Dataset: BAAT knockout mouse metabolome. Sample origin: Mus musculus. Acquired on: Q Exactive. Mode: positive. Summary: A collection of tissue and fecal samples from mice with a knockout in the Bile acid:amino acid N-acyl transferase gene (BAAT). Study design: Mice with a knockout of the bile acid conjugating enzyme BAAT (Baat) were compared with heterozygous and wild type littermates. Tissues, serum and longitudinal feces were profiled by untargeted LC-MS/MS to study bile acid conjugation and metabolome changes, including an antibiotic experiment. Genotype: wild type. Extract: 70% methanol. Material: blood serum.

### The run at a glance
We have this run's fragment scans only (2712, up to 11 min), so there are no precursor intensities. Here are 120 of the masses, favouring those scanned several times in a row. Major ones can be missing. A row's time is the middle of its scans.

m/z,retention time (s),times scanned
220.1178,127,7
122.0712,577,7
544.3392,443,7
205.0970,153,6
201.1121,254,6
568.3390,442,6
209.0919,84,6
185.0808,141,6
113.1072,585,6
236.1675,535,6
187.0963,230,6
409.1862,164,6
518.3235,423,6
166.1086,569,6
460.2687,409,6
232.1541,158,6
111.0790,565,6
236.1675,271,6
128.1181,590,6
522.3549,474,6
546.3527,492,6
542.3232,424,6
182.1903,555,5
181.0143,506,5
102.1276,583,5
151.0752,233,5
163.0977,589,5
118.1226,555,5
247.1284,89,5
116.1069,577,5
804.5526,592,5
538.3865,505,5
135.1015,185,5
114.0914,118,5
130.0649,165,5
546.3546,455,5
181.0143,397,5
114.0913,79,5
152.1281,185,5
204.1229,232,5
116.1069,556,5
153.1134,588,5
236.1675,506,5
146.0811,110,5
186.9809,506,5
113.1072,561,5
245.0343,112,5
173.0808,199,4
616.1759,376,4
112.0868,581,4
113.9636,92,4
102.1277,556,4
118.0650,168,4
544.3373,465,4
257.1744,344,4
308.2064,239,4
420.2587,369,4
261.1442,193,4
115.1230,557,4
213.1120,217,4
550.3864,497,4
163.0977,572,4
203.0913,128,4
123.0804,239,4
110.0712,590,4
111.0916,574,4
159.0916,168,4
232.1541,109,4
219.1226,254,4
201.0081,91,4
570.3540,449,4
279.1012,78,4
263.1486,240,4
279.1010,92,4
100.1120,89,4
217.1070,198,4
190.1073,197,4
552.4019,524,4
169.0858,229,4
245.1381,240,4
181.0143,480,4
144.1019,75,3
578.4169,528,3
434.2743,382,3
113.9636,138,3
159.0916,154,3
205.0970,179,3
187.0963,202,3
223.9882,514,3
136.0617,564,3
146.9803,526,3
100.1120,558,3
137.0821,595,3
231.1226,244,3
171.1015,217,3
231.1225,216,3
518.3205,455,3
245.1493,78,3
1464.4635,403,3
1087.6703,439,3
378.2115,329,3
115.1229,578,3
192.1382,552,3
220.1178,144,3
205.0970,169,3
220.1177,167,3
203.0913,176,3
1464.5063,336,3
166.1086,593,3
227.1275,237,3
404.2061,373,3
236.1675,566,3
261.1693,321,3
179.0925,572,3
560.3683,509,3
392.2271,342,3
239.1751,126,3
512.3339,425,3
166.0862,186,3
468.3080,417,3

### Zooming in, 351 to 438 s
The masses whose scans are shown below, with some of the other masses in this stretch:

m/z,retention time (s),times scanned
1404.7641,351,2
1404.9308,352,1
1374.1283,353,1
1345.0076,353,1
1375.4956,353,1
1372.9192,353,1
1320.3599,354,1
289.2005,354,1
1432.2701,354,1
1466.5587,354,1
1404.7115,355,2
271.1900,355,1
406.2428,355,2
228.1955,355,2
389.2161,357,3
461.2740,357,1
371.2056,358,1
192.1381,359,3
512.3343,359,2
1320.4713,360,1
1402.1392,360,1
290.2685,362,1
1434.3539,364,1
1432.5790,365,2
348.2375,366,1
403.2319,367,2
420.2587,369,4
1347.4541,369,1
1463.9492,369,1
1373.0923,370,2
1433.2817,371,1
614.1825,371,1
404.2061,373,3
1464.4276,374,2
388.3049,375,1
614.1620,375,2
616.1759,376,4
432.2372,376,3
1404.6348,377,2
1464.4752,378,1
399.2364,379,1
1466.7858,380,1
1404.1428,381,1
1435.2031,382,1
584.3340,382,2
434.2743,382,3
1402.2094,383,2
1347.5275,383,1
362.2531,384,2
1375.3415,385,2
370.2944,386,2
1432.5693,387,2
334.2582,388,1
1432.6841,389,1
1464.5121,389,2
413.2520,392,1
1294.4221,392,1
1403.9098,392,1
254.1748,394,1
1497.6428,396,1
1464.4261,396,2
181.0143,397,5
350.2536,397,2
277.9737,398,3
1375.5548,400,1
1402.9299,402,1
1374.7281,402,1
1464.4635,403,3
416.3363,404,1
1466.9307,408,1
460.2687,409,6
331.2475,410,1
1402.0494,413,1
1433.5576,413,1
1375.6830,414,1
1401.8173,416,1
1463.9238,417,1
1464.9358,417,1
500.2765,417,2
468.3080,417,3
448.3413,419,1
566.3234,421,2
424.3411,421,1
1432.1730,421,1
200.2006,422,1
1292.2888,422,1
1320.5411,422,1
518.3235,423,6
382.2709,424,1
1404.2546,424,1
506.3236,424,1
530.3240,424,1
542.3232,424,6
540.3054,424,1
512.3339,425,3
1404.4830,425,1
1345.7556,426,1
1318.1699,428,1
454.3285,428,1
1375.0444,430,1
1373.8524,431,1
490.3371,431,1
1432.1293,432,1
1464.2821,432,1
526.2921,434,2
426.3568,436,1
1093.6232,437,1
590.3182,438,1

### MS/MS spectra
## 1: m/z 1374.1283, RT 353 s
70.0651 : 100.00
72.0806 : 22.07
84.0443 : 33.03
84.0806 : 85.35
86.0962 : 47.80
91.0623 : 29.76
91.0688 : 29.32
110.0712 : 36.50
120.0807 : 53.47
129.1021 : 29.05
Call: Small ions: 129.1021 C6H13N2O+, 120.0807 C8H10N+, 110.0712 C5H8N3+, 86.0962 C5H12N+, 84.0806 C5H10N+, 84.0443 C4H6NO+, 72.0806 C4H10N+, 70.0651 C4H8N+. Formula: undetermined. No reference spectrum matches.

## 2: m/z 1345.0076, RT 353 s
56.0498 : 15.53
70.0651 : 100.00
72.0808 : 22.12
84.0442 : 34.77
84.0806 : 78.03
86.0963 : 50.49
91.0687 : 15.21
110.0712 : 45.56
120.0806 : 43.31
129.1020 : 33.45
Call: Small ions: 129.1020 C6H13N2O+, 120.0806 C8H10N+, 110.0712 C5H8N3+, 86.0963 C5H12N+, 84.0806 C5H10N+, 84.0442 C4H6NO+, 72.0808 C4H10N+, 70.0651 C4H8N+, 56.0498 C3H6N+. Formula: undetermined. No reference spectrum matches.

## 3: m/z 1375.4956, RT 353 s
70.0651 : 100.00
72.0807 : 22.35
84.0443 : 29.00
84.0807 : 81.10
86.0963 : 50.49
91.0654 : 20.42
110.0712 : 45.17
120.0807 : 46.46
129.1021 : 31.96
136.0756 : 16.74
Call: Small ions: 136.0756 C8H10NO+, 129.1021 C6H13N2O+, 120.0807 C8H10N+, 110.0712 C5H8N3+, 86.0963 C5H12N+, 84.0807 C5H10N+, 84.0443 C4H6NO+, 72.0807 C4H10N+, 70.0651 C4H8N+. Formula: undetermined. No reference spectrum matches.

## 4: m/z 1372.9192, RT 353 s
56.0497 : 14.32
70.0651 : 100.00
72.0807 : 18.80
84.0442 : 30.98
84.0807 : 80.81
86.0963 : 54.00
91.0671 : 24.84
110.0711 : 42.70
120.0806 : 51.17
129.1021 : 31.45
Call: Small ions: 129.1021 C6H13N2O+, 120.0806 C8H10N+, 110.0711 C5H8N3+, 86.0963 C5H12N+, 84.0807 C5H10N+, 84.0442 C4H6NO+, 72.0807 C4H10N+, 70.0651 C4H8N+, 56.0497 C3H6N+. Formula: undetermined. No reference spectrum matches.

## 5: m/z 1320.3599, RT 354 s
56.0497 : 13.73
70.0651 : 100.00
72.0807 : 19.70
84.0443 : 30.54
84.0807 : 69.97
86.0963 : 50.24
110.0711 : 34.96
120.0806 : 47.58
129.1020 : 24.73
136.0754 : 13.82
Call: Small ions: 136.0754 C8H10NO+, 129.1020 C6H13N2O+, 120.0806 C8H10N+, 110.0711 C5H8N3+, 86.0963 C5H12N+, 84.0807 C5H10N+, 84.0443 C4H6NO+, 72.0807 C4H10N+, 70.0651 C4H8N+, 56.0497 C3H6N+. Formula: undetermined. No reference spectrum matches.

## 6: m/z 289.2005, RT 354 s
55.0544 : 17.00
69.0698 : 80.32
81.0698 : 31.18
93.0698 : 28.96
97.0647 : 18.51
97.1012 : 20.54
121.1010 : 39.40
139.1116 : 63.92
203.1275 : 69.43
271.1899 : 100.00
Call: [M+H]+ of C15H28O5; best candidate, uncertain: neopentyl glycol sebacate, CC(C)(CO)COC(=O)CCCCCCCCC(=O)O.
Possible structures for C15H28O5 [M+H]+ (probability):
  neopentyl glycol sebacate, CC(C)(CO)COC(=O)CCCCCCCCC(=O)O, p=51%
  10-(5-hydroxypentoxy)-10-oxodecanoic acid, O=C(O)CCCCCCCCC(=O)OCCCCCO, p=4%
  10-(4-hydroxypentoxy)-10-oxodecanoic acid, CC(O)CCCOC(=O)CCCCCCCCC(=O)O, p=4%
  something else, p=41%
Fragment ions:
  55.0544 C4H7+
  69.0698 C5H9+
  81.0698 C6H9+
  93.0698 C7H9+
  97.0647 C6H9O+ (C9H20O4 lost)
  97.1012 C7H13+ (C8H16O5 lost)
  121.1010 C9H13+
  139.1116 C9H15O+ (C6H14O4 lost)
  203.1275 C10H19O4+ (C5H10O lost)
  271.1899 C15H27O4+ (H2O lost)

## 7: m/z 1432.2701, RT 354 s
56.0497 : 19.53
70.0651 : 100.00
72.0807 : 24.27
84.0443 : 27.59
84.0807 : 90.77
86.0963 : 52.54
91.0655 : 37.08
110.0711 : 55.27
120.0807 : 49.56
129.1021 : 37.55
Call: Small ions: 129.1021 C6H13N2O+, 120.0807 C8H10N+, 110.0711 C5H8N3+, 86.0963 C5H12N+, 84.0807 C5H10N+, 84.0443 C4H6NO+, 72.0807 C4H10N+, 70.0651 C4H8N+, 56.0497 C3H6N+. Formula: undetermined. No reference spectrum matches.

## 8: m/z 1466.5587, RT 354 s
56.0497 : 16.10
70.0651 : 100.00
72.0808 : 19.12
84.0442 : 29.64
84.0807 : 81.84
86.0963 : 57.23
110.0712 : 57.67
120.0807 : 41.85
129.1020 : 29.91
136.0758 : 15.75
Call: Small ions: 136.0758 C8H10NO+, 129.1020 C6H13N2O+, 120.0807 C8H10N+, 110.0712 C5H8N3+, 86.0963 C5H12N+, 84.0807 C5H10N+, 84.0442 C4H6NO+, 72.0808 C4H10N+, 70.0651 C4H8N+, 56.0497 C3H6N+. Formula: undetermined. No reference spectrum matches.

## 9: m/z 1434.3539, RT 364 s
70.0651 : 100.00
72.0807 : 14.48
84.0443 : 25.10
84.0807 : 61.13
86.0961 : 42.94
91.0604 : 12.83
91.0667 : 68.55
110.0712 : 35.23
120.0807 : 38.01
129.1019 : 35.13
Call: Small ions: 129.1019 C6H13N2O+, 120.0807 C8H10N+, 110.0712 C5H8N3+, 86.0961 C5H12N+, 84.0807 C5H10N+, 84.0443 C4H6NO+, 72.0807 C4H10N+, 70.0651 C4H8N+. Formula: undetermined. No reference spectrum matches.

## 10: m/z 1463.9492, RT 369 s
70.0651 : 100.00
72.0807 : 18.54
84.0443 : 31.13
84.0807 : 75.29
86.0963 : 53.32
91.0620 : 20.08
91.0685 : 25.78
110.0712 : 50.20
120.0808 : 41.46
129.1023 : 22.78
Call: Small ions: 129.1023 C6H13N2O+, 120.0808 C8H10N+, 110.0712 C5H8N3+, 86.0963 C5H12N+, 84.0807 C5H10N+, 84.0443 C4H6NO+, 72.0807 C4H10N+, 70.0651 C4H8N+. Formula: undetermined. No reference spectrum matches.

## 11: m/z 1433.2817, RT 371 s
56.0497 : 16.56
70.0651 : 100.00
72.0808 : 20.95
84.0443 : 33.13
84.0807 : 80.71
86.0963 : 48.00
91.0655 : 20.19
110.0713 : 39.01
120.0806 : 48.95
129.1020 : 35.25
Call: Small ions: 129.1020 C6H13N2O+, 120.0806 C8H10N+, 110.0713 C5H8N3+, 86.0963 C5H12N+, 84.0807 C5H10N+, 84.0443 C4H6NO+, 72.0808 C4H10N+, 70.0651 C4H8N+, 56.0497 C3H6N+. Formula: undetermined. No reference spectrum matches.

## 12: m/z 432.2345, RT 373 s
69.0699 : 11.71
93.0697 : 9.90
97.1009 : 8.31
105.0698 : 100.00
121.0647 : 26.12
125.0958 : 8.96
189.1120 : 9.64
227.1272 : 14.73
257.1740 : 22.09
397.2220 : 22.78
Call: Small ions: 125.0958 C8H13O+, 121.0647 C8H9O+, 105.0698 C8H9+, 97.1009 C7H13+, 93.0697 C7H9+, 69.0699 C5H9+. Tentative formulas, best first: C19H34N3O8+ 0.15. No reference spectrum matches.

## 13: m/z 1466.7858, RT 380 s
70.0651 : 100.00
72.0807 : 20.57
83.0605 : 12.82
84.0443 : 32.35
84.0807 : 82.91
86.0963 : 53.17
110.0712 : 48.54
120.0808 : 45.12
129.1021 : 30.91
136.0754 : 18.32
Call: Small ions: 136.0754 C8H10NO+, 129.1021 C6H13N2O+, 120.0808 C8H10N+, 110.0712 C5H8N3+, 86.0963 C5H12N+, 84.0807 C5H10N+, 84.0443 C4H6NO+, 83.0605 C4H7N2+, 72.0807 C4H10N+, 70.0651 C4H8N+. Formula: undetermined. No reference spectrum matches.

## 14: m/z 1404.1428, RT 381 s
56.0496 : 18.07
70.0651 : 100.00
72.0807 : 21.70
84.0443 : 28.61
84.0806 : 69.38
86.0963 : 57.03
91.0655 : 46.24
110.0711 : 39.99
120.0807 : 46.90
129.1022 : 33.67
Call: Small ions: 129.1022 C6H13N2O+, 120.0807 C8H10N+, 110.0711 C5H8N3+, 86.0963 C5H12N+, 84.0806 C5H10N+, 84.0443 C4H6NO+, 72.0807 C4H10N+, 70.0651 C4H8N+, 56.0496 C3H6N+. Formula: undetermined. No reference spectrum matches.

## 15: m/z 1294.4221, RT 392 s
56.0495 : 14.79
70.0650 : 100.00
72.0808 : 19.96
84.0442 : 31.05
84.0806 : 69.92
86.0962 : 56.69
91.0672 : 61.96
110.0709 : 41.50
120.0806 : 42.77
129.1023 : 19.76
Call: Small ions: 129.1023 C6H13N2O+, 120.0806 C8H10N+, 110.0709 C5H8N3+, 86.0962 C5H12N+, 84.0806 C5H10N+, 84.0442 C4H6NO+, 72.0808 C4H10N+, 70.0650 C4H8N+, 56.0495 C3H6N+. Formula: undetermined. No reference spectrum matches.

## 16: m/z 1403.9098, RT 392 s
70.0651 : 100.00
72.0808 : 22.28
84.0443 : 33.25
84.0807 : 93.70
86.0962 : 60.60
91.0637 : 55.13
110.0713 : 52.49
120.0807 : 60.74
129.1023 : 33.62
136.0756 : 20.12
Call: Small ions: 136.0756 C8H10NO+, 129.1023 C6H13N2O+, 120.0807 C8H10N+, 110.0713 C5H8N3+, 86.0962 C5H12N+, 84.0807 C5H10N+, 84.0443 C4H6NO+, 72.0808 C4H10N+, 70.0651 C4H8N+. Formula: undetermined. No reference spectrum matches.

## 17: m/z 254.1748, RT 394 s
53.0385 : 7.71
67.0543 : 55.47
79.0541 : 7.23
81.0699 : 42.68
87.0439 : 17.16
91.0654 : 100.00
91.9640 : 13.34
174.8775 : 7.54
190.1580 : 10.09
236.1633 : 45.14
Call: Likely formula C14H23NO3 ([M+H]+, ion C14H24NO3+).
Possible structures for C14H23NO3 [M+H]+ (probability):
  Myxofacycline B, CCCCCCCc1cc(CCCC(=O)O)no1, p=21%
  CC1(C)C2CCC1(C)C(NC(=O)CCC(=O)O)C2, p=6%
  something else, p=73%
Fragment ions:
  53.0385 C4H5+
  67.0543 C5H7+ (C9H17NO3 lost)
  79.0541 C6H7+ (C8H17NO3 lost)
  81.0699 C6H9+ (C8H15NO3 lost)
  87.0439 C4H7O2+ (C10H17NO lost)
  190.1580 C13H20N+ (CH2O2 + H2O lost)
  236.1633 C14H22NO2+ (H2O lost)

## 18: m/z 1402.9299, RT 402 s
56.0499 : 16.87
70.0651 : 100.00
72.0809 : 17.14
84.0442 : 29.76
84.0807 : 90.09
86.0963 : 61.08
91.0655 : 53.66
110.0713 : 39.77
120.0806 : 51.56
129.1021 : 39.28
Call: Small ions: 129.1021 C6H13N2O+, 120.0806 C8H10N+, 110.0713 C5H8N3+, 86.0963 C5H12N+, 84.0807 C5H10N+, 84.0442 C4H6NO+, 72.0809 C4H10N+, 70.0651 C4H8N+, 56.0499 C3H6N+. Formula: undetermined. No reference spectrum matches.

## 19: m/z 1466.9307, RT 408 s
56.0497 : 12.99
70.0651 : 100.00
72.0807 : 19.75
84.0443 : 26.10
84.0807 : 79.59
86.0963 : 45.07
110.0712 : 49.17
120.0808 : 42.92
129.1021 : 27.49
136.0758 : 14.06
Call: Small ions: 136.0758 C8H10NO+, 129.1021 C6H13N2O+, 120.0808 C8H10N+, 110.0712 C5H8N3+, 86.0963 C5H12N+, 84.0807 C5H10N+, 84.0443 C4H6NO+, 72.0807 C4H10N+, 70.0651 C4H8N+, 56.0497 C3H6N+. Formula: undetermined. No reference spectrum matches.

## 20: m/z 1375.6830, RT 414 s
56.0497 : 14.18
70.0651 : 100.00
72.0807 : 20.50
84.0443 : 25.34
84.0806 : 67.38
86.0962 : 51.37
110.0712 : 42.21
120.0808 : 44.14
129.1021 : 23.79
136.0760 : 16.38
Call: Small ions: 136.0760 C8H10NO+, 129.1021 C6H13N2O+, 120.0808 C8H10N+, 110.0712 C5H8N3+, 86.0962 C5H12N+, 84.0806 C5H10N+, 84.0443 C4H6NO+, 72.0807 C4H10N+, 70.0651 C4H8N+, 56.0497 C3H6N+. Formula: undetermined. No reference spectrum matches.

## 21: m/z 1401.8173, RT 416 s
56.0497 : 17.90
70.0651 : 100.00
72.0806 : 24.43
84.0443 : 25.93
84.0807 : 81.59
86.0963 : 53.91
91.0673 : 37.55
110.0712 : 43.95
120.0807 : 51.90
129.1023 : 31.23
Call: Small ions: 129.1023 C6H13N2O+, 120.0807 C8H10N+, 110.0712 C5H8N3+, 86.0963 C5H12N+, 84.0807 C5H10N+, 84.0443 C4H6NO+, 72.0806 C4H10N+, 70.0651 C4H8N+, 56.0497 C3H6N+. Formula: undetermined. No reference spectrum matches.

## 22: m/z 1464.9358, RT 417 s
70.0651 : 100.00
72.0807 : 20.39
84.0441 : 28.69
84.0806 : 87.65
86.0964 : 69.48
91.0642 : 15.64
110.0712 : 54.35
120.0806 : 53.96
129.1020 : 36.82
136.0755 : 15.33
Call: Small ions: 136.0755 C8H10NO+, 129.1020 C6H13N2O+, 120.0806 C8H10N+, 110.0712 C5H8N3+, 86.0964 C5H12N+, 84.0806 C5H10N+, 84.0441 C4H6NO+, 72.0807 C4H10N+, 70.0651 C4H8N+. Formula: undetermined. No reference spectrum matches.

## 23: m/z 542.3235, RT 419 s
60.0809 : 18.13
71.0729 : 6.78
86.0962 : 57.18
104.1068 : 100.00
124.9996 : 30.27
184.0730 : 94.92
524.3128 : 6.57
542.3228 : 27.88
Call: [M+H]+ of LPC 20:5, C28H48NO7P (rule-based lipid annotation).
Fragment ions:
  60.0809 C3H10N+
  86.0962 C5H12N+
  104.1068 C5H14NO+
  124.9996 C2H6O4P+
  184.0730 C5H15NO4P+
  524.3128 C28H47NO6P+ (H2O lost)
  542.3228 C28H49NO7P+ precursor

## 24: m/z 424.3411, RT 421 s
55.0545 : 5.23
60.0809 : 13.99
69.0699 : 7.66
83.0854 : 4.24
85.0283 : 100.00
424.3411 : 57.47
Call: Composition C25H46NO4+; not identified further. Likely class: Fatty Acyls.
Fragment ions:
  55.0545 C4H7+
  60.0809 C3H10N+
  69.0699 C5H9+
  83.0854 C6H11+
  85.0283 C4H5O2+
  424.3411 C25H46NO4+ precursor

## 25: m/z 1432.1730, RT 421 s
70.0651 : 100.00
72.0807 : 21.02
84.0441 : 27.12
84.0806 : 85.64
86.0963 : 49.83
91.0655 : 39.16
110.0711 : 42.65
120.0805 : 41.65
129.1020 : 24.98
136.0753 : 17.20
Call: Small ions: 136.0753 C8H10NO+, 129.1020 C6H13N2O+, 120.0805 C8H10N+, 110.0711 C5H8N3+, 86.0963 C5H12N+, 84.0806 C5H10N+, 84.0441 C4H6NO+, 72.0807 C4H10N+, 70.0651 C4H8N+. Formula: undetermined. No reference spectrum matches.

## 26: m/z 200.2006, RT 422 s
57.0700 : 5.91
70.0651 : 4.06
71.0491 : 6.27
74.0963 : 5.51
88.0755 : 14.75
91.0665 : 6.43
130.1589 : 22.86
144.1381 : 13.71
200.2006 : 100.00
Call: Likely formula C12H25NO ([M+H]+, ion C12H26NO+).
Possible structures for C12H25NO [M+H]+ (probability):
  N,N-dibutylbutanamide, CCCCN(CCCC)C(=O)CCC, p=47%
  something else, p=53%
Fragment ions:
  57.0700 C4H9+ (C8H17NO lost)
  70.0651 C4H8N+ (C8H18O lost)
  71.0491 C4H7O+ (C8H19N lost)
  74.0963 C4H12N+ (C8H14O lost)
  88.0755 C4H10NO+ (C8H16 lost)
  130.1589 C8H20N+ (C4H6O lost)
  144.1381 C8H18NO+ (C4H8 lost)
  200.2006 C12H26NO+ precursor

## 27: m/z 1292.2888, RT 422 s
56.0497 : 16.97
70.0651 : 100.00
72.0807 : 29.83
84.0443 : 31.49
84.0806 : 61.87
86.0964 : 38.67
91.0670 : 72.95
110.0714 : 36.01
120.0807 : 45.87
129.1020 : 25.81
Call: Small ions: 129.1020 C6H13N2O+, 120.0807 C8H10N+, 110.0714 C5H8N3+, 86.0964 C5H12N+, 84.0806 C5H10N+, 84.0443 C4H6NO+, 72.0807 C4H10N+, 70.0651 C4H8N+, 56.0497 C3H6N+. Formula: undetermined. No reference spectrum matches.

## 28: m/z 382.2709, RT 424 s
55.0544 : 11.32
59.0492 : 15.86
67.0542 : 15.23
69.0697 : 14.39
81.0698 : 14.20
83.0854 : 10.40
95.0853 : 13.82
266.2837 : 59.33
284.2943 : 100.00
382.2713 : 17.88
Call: C18H40NO5P, [M+H]+: SPBP 18:0;O2 or an isomer (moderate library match). The places of the oxygens and of any double bond are not determined.
Fragment ions:
  81.0698 C6H9+
  95.0853 C7H11+
  284.2943 C18H38NO+ (H3PO4 lost)
  382.2713 C18H41NO5P+ precursor

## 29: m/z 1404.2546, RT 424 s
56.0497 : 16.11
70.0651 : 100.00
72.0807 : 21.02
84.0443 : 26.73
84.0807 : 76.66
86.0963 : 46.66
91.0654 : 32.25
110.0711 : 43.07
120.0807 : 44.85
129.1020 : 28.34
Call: Small ions: 129.1020 C6H13N2O+, 120.0807 C8H10N+, 110.0711 C5H8N3+, 86.0963 C5H12N+, 84.0807 C5H10N+, 84.0443 C4H6NO+, 72.0807 C4H10N+, 70.0651 C4H8N+, 56.0497 C3H6N+. Formula: undetermined. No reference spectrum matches.

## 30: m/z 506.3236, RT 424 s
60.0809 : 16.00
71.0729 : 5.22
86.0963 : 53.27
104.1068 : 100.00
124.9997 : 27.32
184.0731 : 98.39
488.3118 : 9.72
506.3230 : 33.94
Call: [M+H]+ of LPC 17:2, C25H48NO7P (rule-based lipid annotation). Double-bond position and branching are not determined.
Fragment ions:
  60.0809 C3H10N+
  86.0963 C5H12N+
  104.1068 C5H14NO+
  124.9997 C2H6O4P+
  184.0731 C5H15NO4P+
  488.3118 C25H47NO6P+ (H2O lost)
  506.3230 C25H49NO7P+ precursor

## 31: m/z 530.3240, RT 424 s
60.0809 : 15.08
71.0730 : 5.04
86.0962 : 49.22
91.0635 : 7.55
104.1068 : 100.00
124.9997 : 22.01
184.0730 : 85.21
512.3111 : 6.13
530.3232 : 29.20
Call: lysophosphatidylcholine; LPC 19:4; C27H48NO7P; [M+H]+. The chain is known only by its carbons and double bonds.
Fragment ions:
  60.0809 C3H10N+
  86.0962 C5H12N+
  104.1068 C5H14NO+
  124.9997 C2H6O4P+
  184.0730 C5H15NO4P+
  530.3232 C27H49NO7P+ precursor

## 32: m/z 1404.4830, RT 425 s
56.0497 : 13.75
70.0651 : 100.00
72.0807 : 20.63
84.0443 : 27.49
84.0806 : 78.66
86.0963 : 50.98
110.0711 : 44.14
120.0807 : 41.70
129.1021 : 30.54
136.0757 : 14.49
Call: Small ions: 136.0757 C8H10NO+, 129.1021 C6H13N2O+, 120.0807 C8H10N+, 110.0711 C5H8N3+, 86.0963 C5H12N+, 84.0806 C5H10N+, 84.0443 C4H6NO+, 72.0807 C4H10N+, 70.0651 C4H8N+, 56.0497 C3H6N+. Formula: undetermined. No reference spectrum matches.

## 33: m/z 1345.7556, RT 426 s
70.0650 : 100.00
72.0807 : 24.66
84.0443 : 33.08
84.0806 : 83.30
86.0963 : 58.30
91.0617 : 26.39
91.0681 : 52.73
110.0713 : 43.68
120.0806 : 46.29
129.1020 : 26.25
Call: Small ions: 129.1020 C6H13N2O+, 120.0806 C8H10N+, 110.0713 C5H8N3+, 86.0963 C5H12N+, 84.0806 C5H10N+, 84.0443 C4H6NO+, 72.0807 C4H10N+, 70.0650 C4H8N+. Formula: undetermined. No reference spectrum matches.

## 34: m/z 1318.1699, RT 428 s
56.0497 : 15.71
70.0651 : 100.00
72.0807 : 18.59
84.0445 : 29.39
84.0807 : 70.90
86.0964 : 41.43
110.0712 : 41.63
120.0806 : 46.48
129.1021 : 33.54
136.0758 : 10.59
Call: Small ions: 136.0758 C8H10NO+, 129.1021 C6H13N2O+, 120.0806 C8H10N+, 110.0712 C5H8N3+, 86.0964 C5H12N+, 84.0807 C5H10N+, 84.0445 C4H6NO+, 72.0807 C4H10N+, 70.0651 C4H8N+, 56.0497 C3H6N+. Formula: undetermined. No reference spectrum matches.

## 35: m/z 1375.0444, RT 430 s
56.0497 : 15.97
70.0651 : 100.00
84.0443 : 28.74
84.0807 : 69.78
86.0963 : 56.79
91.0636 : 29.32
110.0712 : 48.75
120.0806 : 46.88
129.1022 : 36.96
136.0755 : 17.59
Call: Small ions: 136.0755 C8H10NO+, 129.1022 C6H13N2O+, 120.0806 C8H10N+, 110.0712 C5H8N3+, 86.0963 C5H12N+, 84.0807 C5H10N+, 84.0443 C4H6NO+, 70.0651 C4H8N+, 56.0497 C3H6N+. Formula: undetermined. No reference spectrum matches.

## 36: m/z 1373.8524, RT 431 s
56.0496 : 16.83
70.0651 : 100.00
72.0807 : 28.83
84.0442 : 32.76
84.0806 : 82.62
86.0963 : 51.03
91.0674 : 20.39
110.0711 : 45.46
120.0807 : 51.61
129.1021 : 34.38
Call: Small ions: 129.1021 C6H13N2O+, 120.0807 C8H10N+, 110.0711 C5H8N3+, 86.0963 C5H12N+, 84.0806 C5H10N+, 84.0442 C4H6NO+, 72.0807 C4H10N+, 70.0651 C4H8N+, 56.0496 C3H6N+. Formula: undetermined. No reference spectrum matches.

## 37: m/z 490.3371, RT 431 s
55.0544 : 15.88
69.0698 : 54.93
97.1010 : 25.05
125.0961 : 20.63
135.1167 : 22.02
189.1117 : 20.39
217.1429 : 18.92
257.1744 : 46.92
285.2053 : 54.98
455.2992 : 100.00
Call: Likely formula C25H44O8 ([M+NH4]+, ion C25H48NO8+).
Possible structures for C25H44O8 [M+NH4]+ (probability):
  CC(C)(COC(=O)CCCCCCCCCC(=O)O)COC(=O)CCCCCCCC(=O)O (in silico), p=14%
  CC(C)(COC(=O)CCCCCCCCC(=O)O)COC(=O)CCCCCCCCC(=O)O, p=7%
  something else, p=79%
Fragment ions:
  55.0544 C4H7+
  69.0698 C5H9+
  97.1010 C7H13+
  125.0961 C8H13O+
  135.1167 C10H15+
  189.1117 C9H17O4+
  217.1429 C11H21O4+
  257.1744 C14H25O4+
  285.2053 C16H29O4+
  455.2992 C25H43O7+ (H2O + NH3 lost)

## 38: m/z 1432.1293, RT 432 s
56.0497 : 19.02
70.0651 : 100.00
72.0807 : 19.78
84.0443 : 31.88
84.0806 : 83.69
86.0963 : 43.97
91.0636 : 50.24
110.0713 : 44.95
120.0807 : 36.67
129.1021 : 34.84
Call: Small ions: 129.1021 C6H13N2O+, 120.0807 C8H10N+, 110.0713 C5H8N3+, 86.0963 C5H12N+, 84.0806 C5H10N+, 84.0443 C4H6NO+, 72.0807 C4H10N+, 70.0651 C4H8N+, 56.0497 C3H6N+. Formula: undetermined. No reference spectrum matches.

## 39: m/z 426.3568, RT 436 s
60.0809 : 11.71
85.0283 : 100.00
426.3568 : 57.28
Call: Composition C25H48NO4+; not identified further.
Fragment ions:
  60.0809 C3H10N+
  85.0283 C4H5O2+
  426.3568 C25H48NO4+ precursor

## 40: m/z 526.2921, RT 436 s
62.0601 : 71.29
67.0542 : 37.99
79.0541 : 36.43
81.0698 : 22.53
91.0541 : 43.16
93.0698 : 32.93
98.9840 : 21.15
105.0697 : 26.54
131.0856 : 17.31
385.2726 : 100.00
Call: LPE 22:6, C27H44NO7P, [M+H]+; lysophosphatidylethanolamine by its class-specific fragments. Double-bond position and branching are not determined.
Fragment ions:
  62.0601 C2H8NO+
  67.0542 C5H7+
  79.0541 C6H7+
  81.0698 C6H9+
  91.0541 C7H7+
  93.0698 C7H9+
  98.9840 H4O4P+
  105.0697 C8H9+
  131.0856 C10H11+
  385.2726 C25H37O3+ (C2H8NO4P lost)

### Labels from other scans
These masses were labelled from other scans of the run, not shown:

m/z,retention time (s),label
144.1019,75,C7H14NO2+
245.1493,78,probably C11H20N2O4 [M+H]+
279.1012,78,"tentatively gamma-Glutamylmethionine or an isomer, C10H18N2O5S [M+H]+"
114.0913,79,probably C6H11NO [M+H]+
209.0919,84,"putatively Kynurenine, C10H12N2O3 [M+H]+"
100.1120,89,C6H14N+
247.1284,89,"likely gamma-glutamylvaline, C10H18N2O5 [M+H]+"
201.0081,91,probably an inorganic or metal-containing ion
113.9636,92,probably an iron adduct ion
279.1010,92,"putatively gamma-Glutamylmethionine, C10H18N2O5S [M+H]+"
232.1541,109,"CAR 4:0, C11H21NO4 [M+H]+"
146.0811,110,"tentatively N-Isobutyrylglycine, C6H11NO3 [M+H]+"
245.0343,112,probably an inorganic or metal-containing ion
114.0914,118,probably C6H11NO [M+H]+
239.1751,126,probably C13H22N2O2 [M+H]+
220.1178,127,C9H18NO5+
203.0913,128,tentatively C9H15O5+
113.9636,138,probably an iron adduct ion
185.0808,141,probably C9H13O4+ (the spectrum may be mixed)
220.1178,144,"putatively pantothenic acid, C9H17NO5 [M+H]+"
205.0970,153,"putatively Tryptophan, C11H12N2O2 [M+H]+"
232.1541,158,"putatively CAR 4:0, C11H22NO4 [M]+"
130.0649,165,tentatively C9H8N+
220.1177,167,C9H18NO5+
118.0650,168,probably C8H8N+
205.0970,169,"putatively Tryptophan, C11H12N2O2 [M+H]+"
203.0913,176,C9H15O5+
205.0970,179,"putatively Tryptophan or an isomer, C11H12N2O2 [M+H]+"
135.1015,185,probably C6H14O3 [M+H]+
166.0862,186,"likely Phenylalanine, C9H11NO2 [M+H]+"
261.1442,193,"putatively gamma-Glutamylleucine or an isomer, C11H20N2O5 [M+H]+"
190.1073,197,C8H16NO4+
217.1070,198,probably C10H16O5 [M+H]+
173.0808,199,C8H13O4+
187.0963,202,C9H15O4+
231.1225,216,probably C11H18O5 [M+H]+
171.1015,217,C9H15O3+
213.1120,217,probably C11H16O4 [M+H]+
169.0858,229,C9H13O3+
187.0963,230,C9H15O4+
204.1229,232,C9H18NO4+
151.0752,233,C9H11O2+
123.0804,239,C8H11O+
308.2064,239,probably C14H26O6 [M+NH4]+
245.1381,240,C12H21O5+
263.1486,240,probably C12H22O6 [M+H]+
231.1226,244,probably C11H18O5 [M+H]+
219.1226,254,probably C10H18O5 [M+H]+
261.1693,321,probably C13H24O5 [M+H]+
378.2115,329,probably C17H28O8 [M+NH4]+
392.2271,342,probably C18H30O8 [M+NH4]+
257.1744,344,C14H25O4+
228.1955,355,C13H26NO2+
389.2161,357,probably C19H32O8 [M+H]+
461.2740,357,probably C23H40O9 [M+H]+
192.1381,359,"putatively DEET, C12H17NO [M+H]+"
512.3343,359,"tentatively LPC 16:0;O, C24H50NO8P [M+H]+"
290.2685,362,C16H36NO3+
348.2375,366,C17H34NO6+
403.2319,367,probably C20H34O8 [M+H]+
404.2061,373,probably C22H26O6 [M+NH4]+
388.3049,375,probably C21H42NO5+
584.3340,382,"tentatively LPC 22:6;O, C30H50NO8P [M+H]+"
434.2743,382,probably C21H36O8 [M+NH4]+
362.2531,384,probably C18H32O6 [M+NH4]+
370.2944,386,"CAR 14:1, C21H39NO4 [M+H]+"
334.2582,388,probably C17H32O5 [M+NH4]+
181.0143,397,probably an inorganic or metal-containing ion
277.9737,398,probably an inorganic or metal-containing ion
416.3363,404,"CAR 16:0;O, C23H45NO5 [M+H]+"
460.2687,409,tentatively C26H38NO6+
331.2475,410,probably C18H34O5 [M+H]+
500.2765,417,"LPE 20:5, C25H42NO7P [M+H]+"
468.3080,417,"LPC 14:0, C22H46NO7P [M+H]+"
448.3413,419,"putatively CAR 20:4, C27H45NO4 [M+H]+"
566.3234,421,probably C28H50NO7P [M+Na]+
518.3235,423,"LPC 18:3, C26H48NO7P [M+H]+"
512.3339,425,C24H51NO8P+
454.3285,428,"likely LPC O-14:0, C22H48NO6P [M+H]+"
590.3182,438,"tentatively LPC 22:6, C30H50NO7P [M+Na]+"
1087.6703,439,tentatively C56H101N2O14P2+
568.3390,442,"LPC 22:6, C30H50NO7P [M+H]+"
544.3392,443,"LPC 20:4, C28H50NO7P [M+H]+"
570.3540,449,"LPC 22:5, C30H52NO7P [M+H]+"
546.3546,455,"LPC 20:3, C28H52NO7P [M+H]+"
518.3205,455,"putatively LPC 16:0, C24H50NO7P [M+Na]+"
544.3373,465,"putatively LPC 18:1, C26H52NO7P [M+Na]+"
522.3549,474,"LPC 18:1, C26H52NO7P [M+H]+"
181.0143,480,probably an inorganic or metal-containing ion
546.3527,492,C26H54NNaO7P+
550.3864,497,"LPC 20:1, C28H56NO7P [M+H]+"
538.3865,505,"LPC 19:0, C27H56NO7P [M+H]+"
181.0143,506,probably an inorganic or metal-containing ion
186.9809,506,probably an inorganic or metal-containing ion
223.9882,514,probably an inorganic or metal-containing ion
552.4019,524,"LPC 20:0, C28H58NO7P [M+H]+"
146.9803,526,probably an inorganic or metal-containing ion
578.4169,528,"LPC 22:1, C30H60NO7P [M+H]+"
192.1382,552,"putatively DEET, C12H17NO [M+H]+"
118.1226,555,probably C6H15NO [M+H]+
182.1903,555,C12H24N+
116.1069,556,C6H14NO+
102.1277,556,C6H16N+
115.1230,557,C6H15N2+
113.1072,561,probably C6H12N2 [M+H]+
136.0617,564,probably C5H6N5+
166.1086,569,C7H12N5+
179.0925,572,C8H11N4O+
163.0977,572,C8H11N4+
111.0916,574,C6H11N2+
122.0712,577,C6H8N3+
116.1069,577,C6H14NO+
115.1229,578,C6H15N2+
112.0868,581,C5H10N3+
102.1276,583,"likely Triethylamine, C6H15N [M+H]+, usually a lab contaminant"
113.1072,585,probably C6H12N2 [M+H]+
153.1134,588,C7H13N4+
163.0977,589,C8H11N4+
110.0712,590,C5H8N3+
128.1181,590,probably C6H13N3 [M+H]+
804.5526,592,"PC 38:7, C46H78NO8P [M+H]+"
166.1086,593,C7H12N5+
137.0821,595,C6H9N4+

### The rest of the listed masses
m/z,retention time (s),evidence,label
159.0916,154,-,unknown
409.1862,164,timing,probably [2M+H]+ of the molecule that gives 205.0970 (putatively Tryptophan)
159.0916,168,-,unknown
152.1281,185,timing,probably [M+NH4]+ of the molecule that gives 135.1015 (C6H14O3)
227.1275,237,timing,probably [M+H-2H2O]+ of the molecule that gives 263.1486 (C12H22O6)
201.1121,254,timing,probably [M+H-H2O]+ of the molecule that gives 219.1226 (C10H18O5)
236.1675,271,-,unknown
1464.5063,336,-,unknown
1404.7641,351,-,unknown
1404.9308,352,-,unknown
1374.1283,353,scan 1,unknown
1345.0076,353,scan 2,unknown
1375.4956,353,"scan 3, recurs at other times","unknown (perhaps background, or a peak's tail)"
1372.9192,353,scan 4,unknown
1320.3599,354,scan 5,unknown
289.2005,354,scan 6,"tentatively neopentyl glycol sebacate, C15H28O5 [M+H]+, usually a lab contaminant"
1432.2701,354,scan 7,unknown
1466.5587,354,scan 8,unknown
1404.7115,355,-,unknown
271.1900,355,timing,"probably [M+H-H2O]+ of the molecule that gives 289.2005 (tentatively neopentyl glycol sebacate), usually a lab contaminant"
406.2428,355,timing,probably [M+NH4]+ of the molecule that gives 389.2161 (C19H32O8)
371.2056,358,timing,probably [M+H-H2O]+ of the molecule that gives 389.2161 (C19H32O8)
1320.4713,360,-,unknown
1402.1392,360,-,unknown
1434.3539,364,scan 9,unknown
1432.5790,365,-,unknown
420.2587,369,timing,probably [M+NH4]+ of the molecule that gives 403.2319 (C20H34O8)
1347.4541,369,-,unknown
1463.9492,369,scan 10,unknown
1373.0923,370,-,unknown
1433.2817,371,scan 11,unknown
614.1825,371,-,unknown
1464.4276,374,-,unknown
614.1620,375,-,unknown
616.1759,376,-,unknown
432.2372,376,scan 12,unknown
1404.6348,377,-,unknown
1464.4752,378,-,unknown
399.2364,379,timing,probably [M+H-H2O]+ of the molecule that gives 434.2743 (C21H36O8)
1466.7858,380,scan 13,unknown
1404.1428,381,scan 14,unknown
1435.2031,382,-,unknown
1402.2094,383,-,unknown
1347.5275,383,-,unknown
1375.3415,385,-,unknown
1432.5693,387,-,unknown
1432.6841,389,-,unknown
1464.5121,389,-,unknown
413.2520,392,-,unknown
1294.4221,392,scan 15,unknown
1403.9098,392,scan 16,unknown
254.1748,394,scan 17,probably C14H23NO3 [M+H]+
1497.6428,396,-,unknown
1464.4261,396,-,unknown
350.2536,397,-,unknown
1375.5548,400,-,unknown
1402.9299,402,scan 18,unknown
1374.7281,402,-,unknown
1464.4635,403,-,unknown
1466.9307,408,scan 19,unknown
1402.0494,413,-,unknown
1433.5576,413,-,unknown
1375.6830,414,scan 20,unknown
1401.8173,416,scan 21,unknown
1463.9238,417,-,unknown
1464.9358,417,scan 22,unknown
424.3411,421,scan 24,C25H46NO4+
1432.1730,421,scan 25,unknown
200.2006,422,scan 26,probably C12H25NO [M+H]+
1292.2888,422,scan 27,unknown
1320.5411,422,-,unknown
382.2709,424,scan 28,"tentatively SPBP 18:0;O2 or an isomer, C18H40NO5P [M+H]+"
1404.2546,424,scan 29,unknown
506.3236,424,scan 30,"LPC 17:2, C25H48NO7P [M+H]+"
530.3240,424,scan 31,"LPC 19:4, C27H48NO7P [M+H]+"
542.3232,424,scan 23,"LPC 20:5, C28H48NO7P [M+H]+"
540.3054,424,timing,probably [M+Na]+ of the molecule that gives 518.3235 (LPC 18:3)
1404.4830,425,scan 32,unknown
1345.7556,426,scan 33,unknown
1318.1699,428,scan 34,unknown
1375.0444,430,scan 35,unknown
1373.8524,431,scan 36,unknown
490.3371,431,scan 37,probably C25H44O8 [M+NH4]+
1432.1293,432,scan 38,unknown
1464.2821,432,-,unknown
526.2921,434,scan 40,"LPE 22:6, C27H44NO7P [M+H]+"
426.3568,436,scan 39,C25H48NO4+
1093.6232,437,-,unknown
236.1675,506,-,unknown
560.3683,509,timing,probably [M+Na]+ of the molecule that gives 538.3865 (LPC 19:0)
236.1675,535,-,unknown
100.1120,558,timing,probably [M+H-H2O]+ of the molecule that gives 118.1226 (C6H15NO)
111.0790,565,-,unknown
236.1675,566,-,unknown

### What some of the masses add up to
- At 169 s, 2 masses probably come from one molecule, putatively Tryptophan (C11H12N2O2): 205.0970 [M+H]+ and 409.1862 [2M+H]+.
- At 185 s, 2 masses probably come from one molecule, C6H14O3: 135.1015 [M+H]+ and 152.1281 [M+NH4]+.
- At 240 s, 2 masses probably come from one molecule, C12H22O6: 263.1486 [M+H]+ and 227.1275 [M+H-2H2O]+.
- At 254 s, 2 masses probably come from one molecule, C10H18O5: 219.1226 [M+H]+ and 201.1121 [M+H-H2O]+.
- At 354 s, 2 masses probably come from one molecule, tentatively neopentyl glycol sebacate (C15H28O5), usually a lab contaminant: 289.2005 [M+H]+ and 271.1900 [M+H-H2O]+.
- At 357 s, 3 masses probably come from one molecule, C19H32O8: 389.2161 [M+H]+, 406.2428 [M+NH4]+ and 371.2056 [M+H-H2O]+.
- At 367 s, 2 masses probably come from one molecule, C20H34O8: 403.2319 [M+H]+ and 420.2587 [M+NH4]+.
- At 382 s, 2 masses probably come from one molecule, C21H36O8: 434.2743 [M+NH4]+ and 399.2364 [M+H-H2O]+.
- At 423 s, 2 masses probably come from one molecule, LPC 18:3 (C26H48NO7P): 518.3235 [M+H]+ and 540.3054 [M+Na]+.
- At 505 s, 2 masses probably come from one molecule, LPC 19:0 (C27H56NO7P): 538.3865 [M+H]+ and 560.3683 [M+Na]+.
- At 555 s, 2 masses probably come from one molecule, C6H15NO: 118.1226 [M+H]+ and 100.1120 [M+H-H2O]+.